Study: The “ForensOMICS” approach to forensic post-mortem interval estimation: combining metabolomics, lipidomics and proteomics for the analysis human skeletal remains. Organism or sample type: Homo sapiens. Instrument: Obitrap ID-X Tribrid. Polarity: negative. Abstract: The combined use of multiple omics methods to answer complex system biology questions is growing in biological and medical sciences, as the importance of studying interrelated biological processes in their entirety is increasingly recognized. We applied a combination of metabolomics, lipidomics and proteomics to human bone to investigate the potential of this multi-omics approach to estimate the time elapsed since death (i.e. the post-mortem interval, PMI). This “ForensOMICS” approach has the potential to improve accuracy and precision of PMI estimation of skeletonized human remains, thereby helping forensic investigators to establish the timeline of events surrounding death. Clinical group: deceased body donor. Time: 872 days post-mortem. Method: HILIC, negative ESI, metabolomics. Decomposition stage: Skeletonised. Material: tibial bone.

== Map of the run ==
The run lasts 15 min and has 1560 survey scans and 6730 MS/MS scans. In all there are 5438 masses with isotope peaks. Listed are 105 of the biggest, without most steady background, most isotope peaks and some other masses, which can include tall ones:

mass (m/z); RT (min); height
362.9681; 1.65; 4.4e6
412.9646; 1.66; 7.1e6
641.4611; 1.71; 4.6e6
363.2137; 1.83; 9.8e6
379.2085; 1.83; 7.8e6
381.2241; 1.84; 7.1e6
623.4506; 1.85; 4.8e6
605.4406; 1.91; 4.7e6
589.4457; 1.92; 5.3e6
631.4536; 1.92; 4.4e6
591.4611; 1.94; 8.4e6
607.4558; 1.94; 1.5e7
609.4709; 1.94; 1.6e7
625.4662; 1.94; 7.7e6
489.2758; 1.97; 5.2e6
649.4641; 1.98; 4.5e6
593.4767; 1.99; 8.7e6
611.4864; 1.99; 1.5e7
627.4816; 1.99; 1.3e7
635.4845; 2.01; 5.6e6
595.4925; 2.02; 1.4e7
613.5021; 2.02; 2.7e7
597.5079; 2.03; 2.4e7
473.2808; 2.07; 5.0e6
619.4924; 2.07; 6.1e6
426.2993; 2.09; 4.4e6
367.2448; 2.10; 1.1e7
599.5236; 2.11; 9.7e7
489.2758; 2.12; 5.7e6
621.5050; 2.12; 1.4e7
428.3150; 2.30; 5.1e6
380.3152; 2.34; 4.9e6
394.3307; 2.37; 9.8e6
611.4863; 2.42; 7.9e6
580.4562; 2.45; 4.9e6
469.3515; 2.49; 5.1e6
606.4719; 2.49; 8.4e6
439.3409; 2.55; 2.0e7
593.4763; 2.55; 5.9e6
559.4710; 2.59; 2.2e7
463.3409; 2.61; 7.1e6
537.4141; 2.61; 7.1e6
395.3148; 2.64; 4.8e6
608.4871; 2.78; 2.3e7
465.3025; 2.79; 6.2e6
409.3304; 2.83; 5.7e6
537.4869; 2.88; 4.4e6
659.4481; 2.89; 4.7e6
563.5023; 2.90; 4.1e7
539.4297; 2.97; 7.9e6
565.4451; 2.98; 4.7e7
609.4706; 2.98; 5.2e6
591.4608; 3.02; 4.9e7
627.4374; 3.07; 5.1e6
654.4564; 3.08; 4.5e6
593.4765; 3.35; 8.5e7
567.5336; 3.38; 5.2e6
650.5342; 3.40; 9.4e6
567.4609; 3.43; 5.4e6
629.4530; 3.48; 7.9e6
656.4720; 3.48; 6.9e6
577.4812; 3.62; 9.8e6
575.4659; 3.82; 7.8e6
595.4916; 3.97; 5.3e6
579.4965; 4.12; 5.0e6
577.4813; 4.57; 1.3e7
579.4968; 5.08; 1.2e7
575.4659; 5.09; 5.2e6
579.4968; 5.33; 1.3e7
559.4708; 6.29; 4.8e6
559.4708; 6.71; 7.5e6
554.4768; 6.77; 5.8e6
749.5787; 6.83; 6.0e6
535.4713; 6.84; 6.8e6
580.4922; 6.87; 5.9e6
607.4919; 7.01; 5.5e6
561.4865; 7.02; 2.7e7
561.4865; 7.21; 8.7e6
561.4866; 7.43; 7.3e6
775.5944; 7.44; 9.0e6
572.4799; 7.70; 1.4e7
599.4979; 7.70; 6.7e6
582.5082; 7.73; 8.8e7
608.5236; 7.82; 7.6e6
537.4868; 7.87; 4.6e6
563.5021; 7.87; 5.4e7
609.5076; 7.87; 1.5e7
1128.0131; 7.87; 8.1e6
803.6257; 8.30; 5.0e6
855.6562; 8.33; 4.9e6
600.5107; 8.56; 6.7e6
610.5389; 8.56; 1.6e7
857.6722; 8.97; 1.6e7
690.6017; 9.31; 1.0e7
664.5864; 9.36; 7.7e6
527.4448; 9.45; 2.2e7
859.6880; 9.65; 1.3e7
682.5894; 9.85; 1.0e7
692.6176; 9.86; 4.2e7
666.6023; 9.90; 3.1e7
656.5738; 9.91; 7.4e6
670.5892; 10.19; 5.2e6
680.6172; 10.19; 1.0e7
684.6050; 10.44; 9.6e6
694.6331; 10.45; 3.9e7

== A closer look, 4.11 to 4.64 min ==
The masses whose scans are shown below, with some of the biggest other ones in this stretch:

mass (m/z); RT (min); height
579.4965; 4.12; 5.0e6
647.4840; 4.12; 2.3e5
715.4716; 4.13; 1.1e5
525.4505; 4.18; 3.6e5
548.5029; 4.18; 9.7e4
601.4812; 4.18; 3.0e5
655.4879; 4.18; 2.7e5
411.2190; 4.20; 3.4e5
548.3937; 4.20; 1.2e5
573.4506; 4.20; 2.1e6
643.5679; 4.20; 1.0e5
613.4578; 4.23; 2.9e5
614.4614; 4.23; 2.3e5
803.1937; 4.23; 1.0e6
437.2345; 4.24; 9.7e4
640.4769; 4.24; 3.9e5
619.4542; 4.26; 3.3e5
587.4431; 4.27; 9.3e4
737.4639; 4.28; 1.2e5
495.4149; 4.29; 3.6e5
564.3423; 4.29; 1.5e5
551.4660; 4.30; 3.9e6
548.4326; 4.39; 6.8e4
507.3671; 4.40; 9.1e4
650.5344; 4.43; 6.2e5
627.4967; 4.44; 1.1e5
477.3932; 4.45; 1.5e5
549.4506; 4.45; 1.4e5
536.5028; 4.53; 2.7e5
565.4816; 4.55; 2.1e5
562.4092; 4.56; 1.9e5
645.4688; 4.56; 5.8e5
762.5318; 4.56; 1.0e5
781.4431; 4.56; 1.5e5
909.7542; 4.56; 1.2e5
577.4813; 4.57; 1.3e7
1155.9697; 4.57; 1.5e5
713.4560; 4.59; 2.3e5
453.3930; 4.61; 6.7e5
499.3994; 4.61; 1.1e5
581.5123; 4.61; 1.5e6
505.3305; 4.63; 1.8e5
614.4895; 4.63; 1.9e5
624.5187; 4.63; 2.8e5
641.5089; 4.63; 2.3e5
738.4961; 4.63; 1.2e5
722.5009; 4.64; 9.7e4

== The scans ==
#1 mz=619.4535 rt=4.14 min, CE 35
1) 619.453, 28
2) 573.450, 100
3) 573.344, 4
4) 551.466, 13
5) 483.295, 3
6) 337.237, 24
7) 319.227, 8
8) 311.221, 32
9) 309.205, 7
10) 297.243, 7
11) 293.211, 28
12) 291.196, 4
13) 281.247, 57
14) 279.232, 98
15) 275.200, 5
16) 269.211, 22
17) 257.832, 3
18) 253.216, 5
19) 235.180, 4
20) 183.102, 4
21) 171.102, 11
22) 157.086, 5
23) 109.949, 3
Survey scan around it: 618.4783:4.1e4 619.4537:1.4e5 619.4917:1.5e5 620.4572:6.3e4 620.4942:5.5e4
Tentative composition C35H64NaO7-. Another ion of the same compound would help confirm this. The spectrum may be mixed.
Peak assignments: 157.086 = C8H13O3-; 171.102 = C9H15O3-; 253.216 = C16H29O2-; 573.450 = C34H62NaO5- loss of CH2O2; 619.453 = C35H64NaO7- precursor

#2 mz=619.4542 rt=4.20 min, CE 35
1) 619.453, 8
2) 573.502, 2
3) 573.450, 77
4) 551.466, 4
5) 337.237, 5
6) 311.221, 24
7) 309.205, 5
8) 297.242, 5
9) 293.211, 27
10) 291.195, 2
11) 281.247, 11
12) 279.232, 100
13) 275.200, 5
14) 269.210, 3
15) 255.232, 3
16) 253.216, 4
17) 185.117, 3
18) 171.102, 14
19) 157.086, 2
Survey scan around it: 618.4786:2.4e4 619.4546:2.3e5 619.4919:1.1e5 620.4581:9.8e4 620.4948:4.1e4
Tentative composition C37H63O7-. Another ion of the same compound would help confirm this.
Peak assignments: 171.102 = C9H15O3-; 253.216 = C16H29O2-; 275.200 = C18H27O2-; 279.232 = C18H31O2-; 281.247 = C18H33O2-; 293.211 = C18H29O3-; 297.242 = C18H33O3-; 309.205 = C18H29O4-; 311.221 = C18H31O4-; 337.237 = C20H33O4-; 573.450 = C36H61O5- loss of CH2O2; 619.453 = C37H63O7- precursor

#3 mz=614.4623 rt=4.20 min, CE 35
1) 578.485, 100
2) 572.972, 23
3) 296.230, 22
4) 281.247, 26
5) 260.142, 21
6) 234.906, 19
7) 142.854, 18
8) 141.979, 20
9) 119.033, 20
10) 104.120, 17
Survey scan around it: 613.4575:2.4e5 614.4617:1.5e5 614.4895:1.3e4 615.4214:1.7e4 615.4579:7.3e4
Losses from the precursor: HCl to 578.485. No formula scored well. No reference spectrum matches.

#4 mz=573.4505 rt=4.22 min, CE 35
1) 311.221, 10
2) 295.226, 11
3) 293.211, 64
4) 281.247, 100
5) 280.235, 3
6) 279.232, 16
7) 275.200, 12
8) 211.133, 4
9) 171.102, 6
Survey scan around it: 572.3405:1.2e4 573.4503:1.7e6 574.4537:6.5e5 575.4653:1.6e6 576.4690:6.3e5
Ion C34H62NaO5-, likely [M+Na-2H]- of C34H64O5; structure open. Another ion of the same compound would help confirm this.
Peak assignments: 171.102 = C9H15O3-; 211.133 = C12H19O3-

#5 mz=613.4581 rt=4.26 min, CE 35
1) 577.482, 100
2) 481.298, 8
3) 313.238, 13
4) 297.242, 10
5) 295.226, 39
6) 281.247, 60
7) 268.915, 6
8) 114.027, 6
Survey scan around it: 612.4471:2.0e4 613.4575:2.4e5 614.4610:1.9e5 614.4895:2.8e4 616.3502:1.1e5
Ion C36H66ClO5-, likely [M+Cl]- of C36H66O5; structure open. Another ion of the same compound would help confirm this.
Peak assignments: 281.247 = C18H33O2-; 295.226 = C18H31O3-; 297.242 = C18H33O3-; 313.238 = C18H33O4-; 577.482 = C36H65O5- loss of HCl

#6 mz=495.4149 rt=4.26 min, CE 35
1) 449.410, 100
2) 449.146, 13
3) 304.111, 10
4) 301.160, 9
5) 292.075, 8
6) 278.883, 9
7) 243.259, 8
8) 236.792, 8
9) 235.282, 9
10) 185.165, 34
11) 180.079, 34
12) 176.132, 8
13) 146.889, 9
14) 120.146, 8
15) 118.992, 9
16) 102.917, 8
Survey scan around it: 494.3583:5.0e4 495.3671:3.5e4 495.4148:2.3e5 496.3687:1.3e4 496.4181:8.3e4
Tentative composition C29H55N2O4-. This scan alone may not settle the call.
Peak assignments: 185.165 = C10H21N2O-; 449.410 = C28H53N2O2- loss of CH2O2

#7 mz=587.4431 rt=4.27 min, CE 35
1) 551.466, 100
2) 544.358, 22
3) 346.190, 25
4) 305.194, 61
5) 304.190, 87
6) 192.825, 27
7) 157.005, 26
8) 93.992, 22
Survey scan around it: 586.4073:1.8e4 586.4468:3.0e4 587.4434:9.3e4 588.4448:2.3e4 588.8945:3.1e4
Ion formula C34H64ClO5-; adduct and structure open. Another ion of the same compound would help confirm this. Much of the strong signal is not assigned to this ion.

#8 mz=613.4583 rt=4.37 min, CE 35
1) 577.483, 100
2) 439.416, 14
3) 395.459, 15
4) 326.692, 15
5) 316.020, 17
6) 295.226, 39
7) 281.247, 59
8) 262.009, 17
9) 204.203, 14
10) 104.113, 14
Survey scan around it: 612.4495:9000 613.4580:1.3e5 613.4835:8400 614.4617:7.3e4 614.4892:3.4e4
Ion C36H66ClO5-, likely [M+Cl]- of C36H66O5; structure open. Another ion of the same compound would help confirm this.
Peak assignments: 281.247 = C18H33O2-; 295.226 = C18H31O3-; 395.459 = C28H59-; 439.416 = C28H55O3-; 577.483 = C36H65O5- loss of HCl

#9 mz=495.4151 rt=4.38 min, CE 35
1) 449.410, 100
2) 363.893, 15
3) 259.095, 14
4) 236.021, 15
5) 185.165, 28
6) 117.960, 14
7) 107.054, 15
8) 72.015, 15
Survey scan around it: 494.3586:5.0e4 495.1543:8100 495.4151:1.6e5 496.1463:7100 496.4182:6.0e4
Tentative composition C29H55N2O4-.
Peak assignments: 185.165 = C10H21N2O-; 449.410 = C28H53N2O2- loss of CH2O2

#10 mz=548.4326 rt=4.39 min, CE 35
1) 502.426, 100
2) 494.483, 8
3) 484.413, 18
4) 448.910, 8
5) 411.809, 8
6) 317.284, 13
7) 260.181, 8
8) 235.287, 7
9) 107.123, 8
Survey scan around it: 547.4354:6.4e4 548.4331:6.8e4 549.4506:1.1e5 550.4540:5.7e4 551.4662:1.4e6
Tentative composition C33H58NO5-.
Peak assignments: 317.284 = C22H37O-; 484.413 = C32H54NO2- loss of CH2O2 + H2O; 502.426 = C32H56NO3- loss of CH2O2

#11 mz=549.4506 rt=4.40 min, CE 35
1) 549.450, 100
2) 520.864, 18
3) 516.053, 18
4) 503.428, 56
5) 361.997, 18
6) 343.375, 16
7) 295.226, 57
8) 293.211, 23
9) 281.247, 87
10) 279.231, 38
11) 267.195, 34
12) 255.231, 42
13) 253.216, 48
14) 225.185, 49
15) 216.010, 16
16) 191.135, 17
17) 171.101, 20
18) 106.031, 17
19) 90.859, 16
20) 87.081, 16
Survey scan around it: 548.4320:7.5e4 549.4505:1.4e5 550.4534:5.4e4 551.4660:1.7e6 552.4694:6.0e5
Tentative composition C34H61O5-.
Peak assignments: 87.081 = C5H11O-; 171.101 = C9H15O3-; 225.185 = C14H25O2-; 253.216 = C16H29O2-; 255.231 = C16H31O2-; 267.195 = C16H27O3-; 279.231 = C18H31O2-; 281.247 = C18H33O2-; 293.211 = C18H29O3-; 295.226 = C18H31O3-; 549.450 = C34H61O5- precursor

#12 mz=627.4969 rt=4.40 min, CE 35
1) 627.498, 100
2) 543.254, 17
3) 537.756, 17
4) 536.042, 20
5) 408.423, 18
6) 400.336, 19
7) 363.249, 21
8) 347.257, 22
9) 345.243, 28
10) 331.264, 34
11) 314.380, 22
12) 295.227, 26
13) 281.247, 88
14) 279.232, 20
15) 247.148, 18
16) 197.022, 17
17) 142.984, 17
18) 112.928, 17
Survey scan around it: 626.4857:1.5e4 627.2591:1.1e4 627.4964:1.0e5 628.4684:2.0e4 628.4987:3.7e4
Tentative formulas, best first: C40H67O5- 0.78. Top candidate: [M-H]- of C40H68O5. Under C40H67O5-: fragments: 363.249 C22H35O4-, 347.257 C22H35O3-, 345.243 C22H33O3-, 331.264 C22H35O2-, 295.227 C18H31O3-, 281.247 C18H33O2-, 279.232 C18H31O2-, 247.148 C19H19-. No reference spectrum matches.

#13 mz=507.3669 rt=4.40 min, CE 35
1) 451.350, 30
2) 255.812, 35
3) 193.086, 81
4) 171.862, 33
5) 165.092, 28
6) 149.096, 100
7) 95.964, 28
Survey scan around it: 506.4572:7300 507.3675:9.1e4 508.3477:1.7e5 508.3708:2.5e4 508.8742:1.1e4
Ion C30H51O6-, likely [M-H]- of C30H52O6; structure open. This scan alone may not settle the call.
Peak assignments: 149.096 = C10H13O-; 165.092 = C10H13O2-; 193.086 = C11H13O3-

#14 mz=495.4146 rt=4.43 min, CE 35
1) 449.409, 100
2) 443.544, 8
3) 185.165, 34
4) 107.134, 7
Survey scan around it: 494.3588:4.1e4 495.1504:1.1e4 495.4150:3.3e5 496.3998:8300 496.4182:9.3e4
Tentative composition C29H55N2O4-.
Peak assignments: 185.165 = C10H21N2O-; 449.409 = C28H53N2O2- loss of CH2O2

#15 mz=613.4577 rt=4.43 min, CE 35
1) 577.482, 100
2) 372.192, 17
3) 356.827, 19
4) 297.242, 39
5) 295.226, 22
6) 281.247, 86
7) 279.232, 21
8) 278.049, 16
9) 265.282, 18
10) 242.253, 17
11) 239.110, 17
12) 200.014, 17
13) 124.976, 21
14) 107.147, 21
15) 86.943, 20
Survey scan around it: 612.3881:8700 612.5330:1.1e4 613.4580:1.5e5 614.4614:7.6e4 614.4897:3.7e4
Ion C36H66ClO5-, likely [M+Cl]- of C36H66O5; structure open. Another ion of the same compound would help confirm this.
Peak assignments: 279.232 = C18H31O2-; 281.247 = C18H33O2-; 295.226 = C18H31O3-; 297.242 = C18H33O3-; 577.482 = C36H65O5- loss of HCl

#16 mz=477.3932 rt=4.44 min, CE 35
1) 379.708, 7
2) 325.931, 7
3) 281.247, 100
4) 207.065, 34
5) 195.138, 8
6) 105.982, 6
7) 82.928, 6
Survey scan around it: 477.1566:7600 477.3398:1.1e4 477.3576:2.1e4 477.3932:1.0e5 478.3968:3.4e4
Tentative composition C30H53O4-.
Peak assignments: 195.138 = C12H19O2-; 281.247 = C18H33O2-

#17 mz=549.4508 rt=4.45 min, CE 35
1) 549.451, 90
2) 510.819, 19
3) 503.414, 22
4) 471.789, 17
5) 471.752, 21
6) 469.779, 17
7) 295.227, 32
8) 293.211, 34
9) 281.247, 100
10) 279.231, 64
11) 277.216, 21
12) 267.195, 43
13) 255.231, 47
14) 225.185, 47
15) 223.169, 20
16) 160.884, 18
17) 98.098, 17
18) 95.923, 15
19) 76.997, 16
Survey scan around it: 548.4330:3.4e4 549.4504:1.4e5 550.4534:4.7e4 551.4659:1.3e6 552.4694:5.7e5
Tentative composition C34H61O5-.
Peak assignments: 223.169 = C14H23O2-; 225.185 = C14H25O2-; 255.231 = C16H31O2-; 267.195 = C16H27O3-; 277.216 = C18H29O2-; 279.231 = C18H31O2-; 281.247 = C18H33O2-; 293.211 = C18H29O3-; 295.227 = C18H31O3-; 549.451 = C34H61O5- precursor

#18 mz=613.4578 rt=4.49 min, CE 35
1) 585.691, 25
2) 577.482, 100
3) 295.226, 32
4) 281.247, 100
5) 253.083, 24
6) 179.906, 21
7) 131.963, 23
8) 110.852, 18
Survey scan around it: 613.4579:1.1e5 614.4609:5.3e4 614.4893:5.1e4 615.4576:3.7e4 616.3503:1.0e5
Ion C36H66ClO5-, likely [M+Cl]- of C36H66O5; structure open. Another ion of the same compound would help confirm this.
Peak assignments: 253.083 = C10H18ClO5-; 281.247 = C18H33O2-; 295.226 = C18H31O3-; 577.482 = C36H65O5- loss of HCl

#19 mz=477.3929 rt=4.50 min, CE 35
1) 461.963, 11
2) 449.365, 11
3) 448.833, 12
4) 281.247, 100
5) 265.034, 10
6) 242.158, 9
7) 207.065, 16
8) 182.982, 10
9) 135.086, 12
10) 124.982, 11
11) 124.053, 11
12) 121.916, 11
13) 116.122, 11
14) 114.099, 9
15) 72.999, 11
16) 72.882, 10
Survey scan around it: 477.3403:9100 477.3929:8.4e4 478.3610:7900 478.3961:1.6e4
Tentative composition C30H53O4-. This scan alone may not settle the call.
Peak assignments: 281.247 = C18H33O2-; 449.365 = C28H49O4- loss of C2H4

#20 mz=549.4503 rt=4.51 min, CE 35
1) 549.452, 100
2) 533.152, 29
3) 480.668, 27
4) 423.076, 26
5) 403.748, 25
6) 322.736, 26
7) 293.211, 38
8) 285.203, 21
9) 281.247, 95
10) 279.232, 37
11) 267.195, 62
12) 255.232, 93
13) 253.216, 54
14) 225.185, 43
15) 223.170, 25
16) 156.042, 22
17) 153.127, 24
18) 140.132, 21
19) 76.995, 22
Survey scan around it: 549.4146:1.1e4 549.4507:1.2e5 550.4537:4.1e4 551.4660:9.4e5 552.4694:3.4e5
Tentative composition C34H61O5-.
Peak assignments: 153.127 = C10H17O-; 223.170 = C14H23O2-; 225.185 = C14H25O2-; 253.216 = C16H29O2-; 255.232 = C16H31O2-; 267.195 = C16H27O3-; 279.232 = C18H31O2-; 281.247 = C18H33O2-; 285.203 = C16H29O4-; 293.211 = C18H29O3-; 549.452 = C34H61O5- precursor

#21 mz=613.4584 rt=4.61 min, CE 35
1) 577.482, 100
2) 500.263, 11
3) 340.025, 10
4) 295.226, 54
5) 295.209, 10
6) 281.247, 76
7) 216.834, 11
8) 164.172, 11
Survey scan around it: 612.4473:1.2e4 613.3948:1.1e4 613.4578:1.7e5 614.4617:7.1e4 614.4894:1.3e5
Ion C36H66ClO5-, likely [M+Cl]- of C36H66O5; structure open. Another ion of the same compound would help confirm this.
Peak assignments: 281.247 = C18H33O2-; 295.226 = C18H31O3-; 577.482 = C36H65O5- loss of HCl

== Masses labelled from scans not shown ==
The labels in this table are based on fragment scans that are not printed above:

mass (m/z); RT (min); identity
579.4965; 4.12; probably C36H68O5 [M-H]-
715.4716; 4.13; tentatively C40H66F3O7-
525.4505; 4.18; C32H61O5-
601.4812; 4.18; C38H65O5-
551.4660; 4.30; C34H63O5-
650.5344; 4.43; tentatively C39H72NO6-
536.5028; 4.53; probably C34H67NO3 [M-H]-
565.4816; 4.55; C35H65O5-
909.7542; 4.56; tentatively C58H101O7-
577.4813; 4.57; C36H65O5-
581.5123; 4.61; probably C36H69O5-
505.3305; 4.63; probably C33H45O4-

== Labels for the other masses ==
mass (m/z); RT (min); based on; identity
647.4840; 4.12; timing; probably [M-H+HCOONa]- of the molecule that gives 579.4965 (C36H68O5)
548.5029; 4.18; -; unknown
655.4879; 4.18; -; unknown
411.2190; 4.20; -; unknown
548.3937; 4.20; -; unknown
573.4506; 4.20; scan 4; probably C34H64O5 [M+Na-2H]-
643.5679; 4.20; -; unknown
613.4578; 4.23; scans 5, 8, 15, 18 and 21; probably C36H66O5 [M+Cl]-
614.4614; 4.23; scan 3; unknown
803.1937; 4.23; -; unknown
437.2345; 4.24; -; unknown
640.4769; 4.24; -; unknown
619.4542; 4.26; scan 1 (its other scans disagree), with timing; probably [M-H+HCOONa]- of the molecule that gives 573.4506 (C34H64O5)
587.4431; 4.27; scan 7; probably C34H64ClO5- (the spectrum may be mixed)
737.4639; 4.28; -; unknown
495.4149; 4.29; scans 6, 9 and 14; tentatively C29H55N2O4-
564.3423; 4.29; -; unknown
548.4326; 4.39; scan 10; tentatively C33H58NO5-
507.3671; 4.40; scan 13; probably C30H52O6 [M-H]-
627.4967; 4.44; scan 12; unknown
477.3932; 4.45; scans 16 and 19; tentatively C30H53O4-
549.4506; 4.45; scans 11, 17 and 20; tentatively C34H61O5-
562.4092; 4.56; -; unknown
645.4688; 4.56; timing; probably [M-H+HCOONa]- of the molecule that gives 577.4813 (C36H66O5)
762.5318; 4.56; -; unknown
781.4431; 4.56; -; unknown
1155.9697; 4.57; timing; probably [2M-H]- of the molecule that gives 577.4813 (C36H66O5)
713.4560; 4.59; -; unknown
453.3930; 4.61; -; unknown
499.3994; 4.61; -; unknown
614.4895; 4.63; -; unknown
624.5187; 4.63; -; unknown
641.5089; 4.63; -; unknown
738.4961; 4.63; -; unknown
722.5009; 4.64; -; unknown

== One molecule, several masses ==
- At 4.12 min, 2 masses probably come from one molecule, C36H68O5: 579.4965 [M-H]- and 647.4840 [M-H+HCOONa]-.
- At 4.20 min, 2 masses probably come from one molecule, C34H64O5: 573.4506 [M+Na-2H]- and 619.4542 [M-H+HCOONa]-.
- At 4.57 min, 3 masses probably come from one molecule, C36H66O5: 577.4813 [M-H]-, 645.4688 [M-H+HCOONa]- and 1155.9697 [2M-H]-.